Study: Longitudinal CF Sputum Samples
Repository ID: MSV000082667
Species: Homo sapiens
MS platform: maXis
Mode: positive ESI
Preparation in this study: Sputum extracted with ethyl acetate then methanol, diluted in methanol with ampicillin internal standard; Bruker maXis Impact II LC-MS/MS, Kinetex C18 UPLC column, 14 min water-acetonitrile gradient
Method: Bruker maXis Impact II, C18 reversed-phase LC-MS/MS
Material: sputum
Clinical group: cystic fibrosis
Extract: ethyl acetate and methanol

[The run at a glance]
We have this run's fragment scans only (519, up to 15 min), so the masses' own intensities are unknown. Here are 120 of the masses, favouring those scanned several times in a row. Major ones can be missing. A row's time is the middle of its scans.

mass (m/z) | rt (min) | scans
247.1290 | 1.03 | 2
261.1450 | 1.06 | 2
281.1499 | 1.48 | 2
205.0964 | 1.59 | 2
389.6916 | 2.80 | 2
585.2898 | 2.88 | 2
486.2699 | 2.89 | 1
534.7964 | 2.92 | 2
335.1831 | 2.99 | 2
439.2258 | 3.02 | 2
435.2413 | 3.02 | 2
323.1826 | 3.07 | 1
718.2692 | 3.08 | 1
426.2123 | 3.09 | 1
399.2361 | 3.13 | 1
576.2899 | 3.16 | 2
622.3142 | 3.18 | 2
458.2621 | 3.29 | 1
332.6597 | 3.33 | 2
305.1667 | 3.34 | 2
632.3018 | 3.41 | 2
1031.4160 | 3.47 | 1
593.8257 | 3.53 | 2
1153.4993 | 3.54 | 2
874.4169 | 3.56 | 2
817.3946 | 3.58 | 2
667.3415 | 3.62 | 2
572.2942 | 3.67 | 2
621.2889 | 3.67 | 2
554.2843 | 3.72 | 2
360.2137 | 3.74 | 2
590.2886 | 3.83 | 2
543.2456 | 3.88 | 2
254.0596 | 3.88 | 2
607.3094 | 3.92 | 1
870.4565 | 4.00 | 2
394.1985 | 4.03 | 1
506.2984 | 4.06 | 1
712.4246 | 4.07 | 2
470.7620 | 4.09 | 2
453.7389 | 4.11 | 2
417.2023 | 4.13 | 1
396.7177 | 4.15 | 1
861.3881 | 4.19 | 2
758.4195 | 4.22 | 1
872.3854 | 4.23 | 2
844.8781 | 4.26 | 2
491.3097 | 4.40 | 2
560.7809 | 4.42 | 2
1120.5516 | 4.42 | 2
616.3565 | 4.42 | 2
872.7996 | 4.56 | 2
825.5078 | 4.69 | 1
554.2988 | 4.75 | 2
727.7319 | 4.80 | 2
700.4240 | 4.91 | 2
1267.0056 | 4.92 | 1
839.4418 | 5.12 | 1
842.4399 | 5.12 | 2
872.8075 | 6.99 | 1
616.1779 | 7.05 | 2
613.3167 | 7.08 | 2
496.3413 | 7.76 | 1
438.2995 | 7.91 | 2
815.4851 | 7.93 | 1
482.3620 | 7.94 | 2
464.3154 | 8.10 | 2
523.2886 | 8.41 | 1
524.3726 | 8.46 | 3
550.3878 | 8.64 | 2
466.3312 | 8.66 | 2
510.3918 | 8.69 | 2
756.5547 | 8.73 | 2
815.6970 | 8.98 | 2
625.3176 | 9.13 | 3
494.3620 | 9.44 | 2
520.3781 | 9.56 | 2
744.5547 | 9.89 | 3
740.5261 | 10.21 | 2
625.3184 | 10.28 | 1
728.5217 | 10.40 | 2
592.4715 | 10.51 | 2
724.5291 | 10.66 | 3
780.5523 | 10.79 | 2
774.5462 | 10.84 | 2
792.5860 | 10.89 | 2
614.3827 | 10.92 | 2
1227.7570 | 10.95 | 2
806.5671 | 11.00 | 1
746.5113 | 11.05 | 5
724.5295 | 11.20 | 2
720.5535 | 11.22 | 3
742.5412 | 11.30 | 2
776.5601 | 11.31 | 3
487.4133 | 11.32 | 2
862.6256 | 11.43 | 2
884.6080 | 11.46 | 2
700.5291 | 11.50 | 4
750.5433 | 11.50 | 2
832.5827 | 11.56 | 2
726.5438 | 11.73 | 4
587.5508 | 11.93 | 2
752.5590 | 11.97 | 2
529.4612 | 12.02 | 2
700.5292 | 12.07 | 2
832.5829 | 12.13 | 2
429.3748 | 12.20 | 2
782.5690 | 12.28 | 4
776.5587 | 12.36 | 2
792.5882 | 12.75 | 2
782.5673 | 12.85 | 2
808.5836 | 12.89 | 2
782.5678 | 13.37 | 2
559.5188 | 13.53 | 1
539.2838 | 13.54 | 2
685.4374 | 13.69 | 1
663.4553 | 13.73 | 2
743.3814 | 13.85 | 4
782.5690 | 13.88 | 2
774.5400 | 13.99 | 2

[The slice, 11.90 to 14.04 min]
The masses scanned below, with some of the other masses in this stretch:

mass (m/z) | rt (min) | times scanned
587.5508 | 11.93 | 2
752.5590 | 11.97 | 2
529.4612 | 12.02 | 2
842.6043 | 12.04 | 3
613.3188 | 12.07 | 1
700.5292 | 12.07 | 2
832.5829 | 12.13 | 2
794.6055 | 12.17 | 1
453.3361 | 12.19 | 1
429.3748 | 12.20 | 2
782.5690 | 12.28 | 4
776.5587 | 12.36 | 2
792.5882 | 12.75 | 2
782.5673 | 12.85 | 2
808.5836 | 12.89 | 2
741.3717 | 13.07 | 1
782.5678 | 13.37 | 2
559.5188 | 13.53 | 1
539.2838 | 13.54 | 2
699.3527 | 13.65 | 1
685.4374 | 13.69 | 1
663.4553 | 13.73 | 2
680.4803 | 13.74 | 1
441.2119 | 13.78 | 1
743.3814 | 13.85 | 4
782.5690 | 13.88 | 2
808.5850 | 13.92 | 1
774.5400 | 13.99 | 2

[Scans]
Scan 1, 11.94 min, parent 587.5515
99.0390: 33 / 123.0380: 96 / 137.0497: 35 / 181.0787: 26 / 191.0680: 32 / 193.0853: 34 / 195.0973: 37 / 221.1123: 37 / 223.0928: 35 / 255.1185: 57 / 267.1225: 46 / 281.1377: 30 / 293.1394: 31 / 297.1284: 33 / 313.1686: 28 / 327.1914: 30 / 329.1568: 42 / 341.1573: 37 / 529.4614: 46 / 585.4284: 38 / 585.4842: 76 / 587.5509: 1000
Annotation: Tentative composition C36H72N2NaO2+. Another ion of the same compound would help confirm this.

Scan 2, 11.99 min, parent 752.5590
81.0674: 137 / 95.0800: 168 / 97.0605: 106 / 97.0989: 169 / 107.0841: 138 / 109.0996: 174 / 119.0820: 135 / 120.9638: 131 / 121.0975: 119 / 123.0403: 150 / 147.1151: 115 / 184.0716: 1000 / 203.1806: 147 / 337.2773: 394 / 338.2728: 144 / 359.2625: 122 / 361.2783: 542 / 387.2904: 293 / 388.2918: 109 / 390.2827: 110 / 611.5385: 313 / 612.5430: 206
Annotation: Tentative composition C43H79NO7P+. Confidence 0.59.
Peak formulas, by exact mass: 612.5430 = C37H75NO3P+ loss of C6H4O4; 611.5385 = C41H71O3+ loss of C2H8NO4P; 387.2904 = C25H39O3+; 203.1806 = C15H23+; 184.0716 = C5H15NO4P+; 147.1151 = C11H15+; 109.0996 = C8H13+; 107.0841 = C8H11+

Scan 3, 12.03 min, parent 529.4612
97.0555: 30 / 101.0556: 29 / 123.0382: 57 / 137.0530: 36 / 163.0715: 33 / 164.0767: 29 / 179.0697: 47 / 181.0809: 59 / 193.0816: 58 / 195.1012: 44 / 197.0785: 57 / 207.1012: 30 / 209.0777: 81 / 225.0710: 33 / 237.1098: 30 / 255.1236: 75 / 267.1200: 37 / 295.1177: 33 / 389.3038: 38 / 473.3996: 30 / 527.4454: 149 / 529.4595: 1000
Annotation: Tentative composition C33H62NaO3+. Another ion of the same compound would help confirm this.

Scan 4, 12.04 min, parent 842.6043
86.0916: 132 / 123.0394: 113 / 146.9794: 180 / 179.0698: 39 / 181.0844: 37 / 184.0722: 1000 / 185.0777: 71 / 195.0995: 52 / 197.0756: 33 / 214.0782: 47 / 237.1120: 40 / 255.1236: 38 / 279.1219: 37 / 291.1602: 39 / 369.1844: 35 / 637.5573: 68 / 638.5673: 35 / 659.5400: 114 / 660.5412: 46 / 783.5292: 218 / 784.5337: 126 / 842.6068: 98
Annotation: Tentative composition C48H86NNaO7P+. Another ion of the same compound would help confirm this. Confidence 0.81.
Peak formulas, by exact mass: 842.6068 = precursor; 783.5292 = C45H77NaO7P+ loss of C3H9N

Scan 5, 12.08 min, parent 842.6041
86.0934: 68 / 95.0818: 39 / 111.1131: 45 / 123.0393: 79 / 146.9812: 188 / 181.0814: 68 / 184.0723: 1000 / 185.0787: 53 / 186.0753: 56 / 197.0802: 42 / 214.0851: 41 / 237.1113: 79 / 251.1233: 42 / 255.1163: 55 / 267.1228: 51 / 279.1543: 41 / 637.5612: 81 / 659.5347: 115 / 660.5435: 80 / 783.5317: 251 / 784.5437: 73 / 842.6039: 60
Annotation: Tentative composition C48H86NNaO7P+. Another ion of the same compound would help confirm this. Confidence 0.84.
Peak formulas, by exact mass: 842.6039 = precursor; 783.5317 = C45H77NaO7P+ loss of C3H9N; 279.1543 = C14H24NaO4+; 255.1163 = C20H15+; 251.1233 = C12H20NaO4+; 197.0802 = C10H13O4+; 181.0814 = C8H14NaO3+; 146.9812 = C2H5NaO4P+

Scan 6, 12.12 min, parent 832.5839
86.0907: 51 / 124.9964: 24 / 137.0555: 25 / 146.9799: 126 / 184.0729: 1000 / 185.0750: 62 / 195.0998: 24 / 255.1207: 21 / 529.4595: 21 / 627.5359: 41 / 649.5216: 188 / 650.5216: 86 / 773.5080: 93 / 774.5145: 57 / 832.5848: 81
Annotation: Tentative composition C46H84NNaO8P+. Confidence 0.61.
Peak formulas, by exact mass: 832.5848 = precursor; 773.5080 = C43H75NaO8P+ loss of C3H9N; 649.5216 = C43H69O4+

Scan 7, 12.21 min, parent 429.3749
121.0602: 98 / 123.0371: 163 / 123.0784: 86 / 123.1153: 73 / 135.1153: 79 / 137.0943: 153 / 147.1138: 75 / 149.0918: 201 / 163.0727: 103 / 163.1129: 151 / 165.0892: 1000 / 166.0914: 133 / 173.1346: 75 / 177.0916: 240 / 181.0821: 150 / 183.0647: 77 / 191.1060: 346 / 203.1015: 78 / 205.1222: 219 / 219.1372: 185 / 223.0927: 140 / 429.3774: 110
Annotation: Composition C29H49O2+; not identified further. This scan alone may not settle the call. Confidence 0.96.
Peak formulas, by exact mass: 219.1372 = C14H19O2+; 205.1222 = C13H17O2+; 191.1060 = C12H15O2+; 177.0916 = C11H13O2+; 165.0892 = C10H13O2+; 137.0943 = C9H13O+; 135.1153 = C10H15+; 123.1153 = C9H15+

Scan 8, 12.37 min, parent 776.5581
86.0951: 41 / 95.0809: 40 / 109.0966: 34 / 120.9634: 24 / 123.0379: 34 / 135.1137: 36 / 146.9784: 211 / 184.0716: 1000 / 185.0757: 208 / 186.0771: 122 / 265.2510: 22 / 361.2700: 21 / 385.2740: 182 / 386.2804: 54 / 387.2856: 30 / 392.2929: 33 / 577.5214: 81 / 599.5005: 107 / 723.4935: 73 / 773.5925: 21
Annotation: Tentative composition C45H79NO7P+.
Peak formulas, by exact mass: 599.5005 = C39H67O4+ loss of C6H12NO3P; 577.5214 = C37H69O4+ loss of C8H10NO3P; 184.0716 = C5H15NO4P+; 86.0951 = C5H12N+

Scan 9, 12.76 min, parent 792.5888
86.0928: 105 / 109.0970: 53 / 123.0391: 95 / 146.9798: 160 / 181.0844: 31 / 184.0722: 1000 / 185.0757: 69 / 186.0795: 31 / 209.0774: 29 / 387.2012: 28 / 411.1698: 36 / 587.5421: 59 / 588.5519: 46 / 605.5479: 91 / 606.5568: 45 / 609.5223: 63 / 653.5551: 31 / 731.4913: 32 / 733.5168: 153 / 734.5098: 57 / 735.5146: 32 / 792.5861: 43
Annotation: Ion C46H83NO7P+, likely [M+H]+ of C46H82NO7P; structure open. Confidence 0.84.
Peak formulas, by exact mass: 792.5861 = precursor; 734.5098 = C42H73NO7P+ loss of C4H10; 733.5168 = C43H74O7P+ loss of C3H9N; 605.5479 = C39H73O4+ loss of C7H10NO3P; 587.5421 = C39H71O3+; 184.0722 = C5H15NO4P+

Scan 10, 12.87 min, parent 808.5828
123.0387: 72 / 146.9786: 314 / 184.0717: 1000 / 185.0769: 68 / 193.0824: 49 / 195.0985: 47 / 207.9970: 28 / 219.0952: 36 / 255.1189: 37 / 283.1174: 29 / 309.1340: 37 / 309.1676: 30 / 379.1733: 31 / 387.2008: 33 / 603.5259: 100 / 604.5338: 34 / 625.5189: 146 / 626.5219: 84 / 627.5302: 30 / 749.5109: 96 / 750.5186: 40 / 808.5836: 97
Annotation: Tentatively the lipid PC 38:5 (C46H82NO8P, [M+H]+). This scan alone may not settle the call. Confidence 0.69.
Peak formulas, by exact mass: 808.5836 = precursor; 749.5109 = C43H74O8P+ loss of C3H9N; 626.5219 = C37H73NO4P+ loss of C9H10O4; 184.0717 = C5H15NO4P+

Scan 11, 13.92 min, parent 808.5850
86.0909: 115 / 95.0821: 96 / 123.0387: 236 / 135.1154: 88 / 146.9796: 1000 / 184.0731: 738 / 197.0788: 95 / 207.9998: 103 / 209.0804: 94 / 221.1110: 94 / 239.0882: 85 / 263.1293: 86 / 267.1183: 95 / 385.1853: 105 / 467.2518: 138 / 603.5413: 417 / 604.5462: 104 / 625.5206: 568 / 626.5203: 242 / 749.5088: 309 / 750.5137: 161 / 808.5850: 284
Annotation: Tentative composition C46H83NO8P+. Confidence 0.76.
Peak formulas, by exact mass: 808.5850 = precursor; 749.5088 = C43H74O8P+ loss of C3H9N; 626.5203 = C37H73NO4P+ loss of C9H10O4; 467.2518 = C25H40O6P+; 267.1183 = C21H15+; 209.0804 = C11H13O4+; 207.9998 = C5H7NO6P+; 197.0788 = C10H13O4+; 184.0731 = C5H15NO4P+; 135.1154 = C10H15+

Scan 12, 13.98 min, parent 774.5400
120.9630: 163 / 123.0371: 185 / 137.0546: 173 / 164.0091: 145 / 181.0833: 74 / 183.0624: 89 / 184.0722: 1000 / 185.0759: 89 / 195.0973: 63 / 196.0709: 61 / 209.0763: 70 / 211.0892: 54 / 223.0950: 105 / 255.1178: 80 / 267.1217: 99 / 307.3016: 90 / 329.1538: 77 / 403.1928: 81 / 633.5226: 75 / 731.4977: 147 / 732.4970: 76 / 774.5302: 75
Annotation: Tentative composition C45H77NO7P+. Confidence 0.76. Likely class: Glycerophospholipids.
Peak formulas, by exact mass: 732.4970 = C42H71NO7P+ loss of C3H6; 731.4977 = C43H72O7P+ loss of C2H5N; 633.5226 = C43H69O3+ loss of C2H8NO4P; 329.1538 = C23H21O2+; 307.3016 = C21H39O+; 255.1178 = C20H15+; 223.0950 = C12H15O4+; 184.0722 = C5H15NO4P+; 164.0091 = C4H7NO4P+

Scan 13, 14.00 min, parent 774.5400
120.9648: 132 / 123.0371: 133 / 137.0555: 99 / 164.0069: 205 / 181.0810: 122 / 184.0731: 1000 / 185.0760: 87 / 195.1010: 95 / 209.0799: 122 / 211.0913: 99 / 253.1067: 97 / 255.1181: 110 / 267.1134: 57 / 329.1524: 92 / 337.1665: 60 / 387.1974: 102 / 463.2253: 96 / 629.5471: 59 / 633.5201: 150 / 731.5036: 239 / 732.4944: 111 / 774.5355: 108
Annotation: Tentative composition C45H77NO7P+. Confidence 0.60.
Peak formulas, by exact mass: 774.5355 = precursor; 732.4944 = C42H71NO7P+ loss of C3H6; 731.5036 = C43H72O7P+ loss of C2H5N; 629.5471 = C41H73O4+ loss of C4H4NO3P; 463.2253 = C25H36O6P+; 267.1134 = C14H20O3P+; 255.1181 = C20H15+; 209.0799 = C11H13O4+; 195.1010 = C11H15O3+; 184.0731 = C5H15NO4P+

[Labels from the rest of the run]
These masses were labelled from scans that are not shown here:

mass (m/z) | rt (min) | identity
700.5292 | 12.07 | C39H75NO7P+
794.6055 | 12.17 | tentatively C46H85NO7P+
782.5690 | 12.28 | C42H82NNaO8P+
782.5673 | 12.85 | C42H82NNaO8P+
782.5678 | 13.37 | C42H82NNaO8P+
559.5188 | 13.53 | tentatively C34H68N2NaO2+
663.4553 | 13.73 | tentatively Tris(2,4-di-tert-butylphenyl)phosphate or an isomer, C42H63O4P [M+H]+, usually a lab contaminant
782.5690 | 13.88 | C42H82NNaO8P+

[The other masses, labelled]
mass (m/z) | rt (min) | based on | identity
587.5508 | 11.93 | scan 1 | tentatively C36H72N2NaO2+
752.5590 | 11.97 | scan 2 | tentatively C43H79NO7P+
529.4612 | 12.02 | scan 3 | tentatively C33H62NaO3+
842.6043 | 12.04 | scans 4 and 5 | tentatively C48H86NNaO7P+
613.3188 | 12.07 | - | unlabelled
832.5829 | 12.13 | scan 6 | tentatively C46H84NNaO8P+
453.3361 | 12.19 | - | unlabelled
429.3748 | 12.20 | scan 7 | probably C29H49O2+
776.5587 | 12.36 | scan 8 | tentatively C45H79NO7P+
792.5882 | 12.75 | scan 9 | probably C46H82NO7P [M+H]+
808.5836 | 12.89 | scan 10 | tentatively PC 38:5, C46H82NO8P [M+H]+
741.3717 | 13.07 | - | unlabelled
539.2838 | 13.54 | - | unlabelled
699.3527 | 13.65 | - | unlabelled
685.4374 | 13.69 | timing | probably [M+Na]+ of the molecule that gives 663.4553 (tentatively Tris(2,4-di-tert-butylphenyl)phosphate or an isomer), usually a lab contaminant
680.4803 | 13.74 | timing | probably [M+NH4]+ of the molecule that gives 663.4553 (tentatively Tris(2,4-di-tert-butylphenyl)phosphate or an isomer), usually a lab contaminant
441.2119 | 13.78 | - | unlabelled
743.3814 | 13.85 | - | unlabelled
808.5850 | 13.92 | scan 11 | tentatively C46H83NO8P+
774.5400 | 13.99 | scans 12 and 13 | tentatively C45H77NO7P+

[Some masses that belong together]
- At 13.73 min, 3 masses probably come from one molecule, tentatively Tris(2,4-di-tert-butylphenyl)phosphate or an isomer (C42H63O4P), usually a lab contaminant: 663.4553 [M+H]+, 685.4374 [M+Na]+ and 680.4803 [M+NH4]+.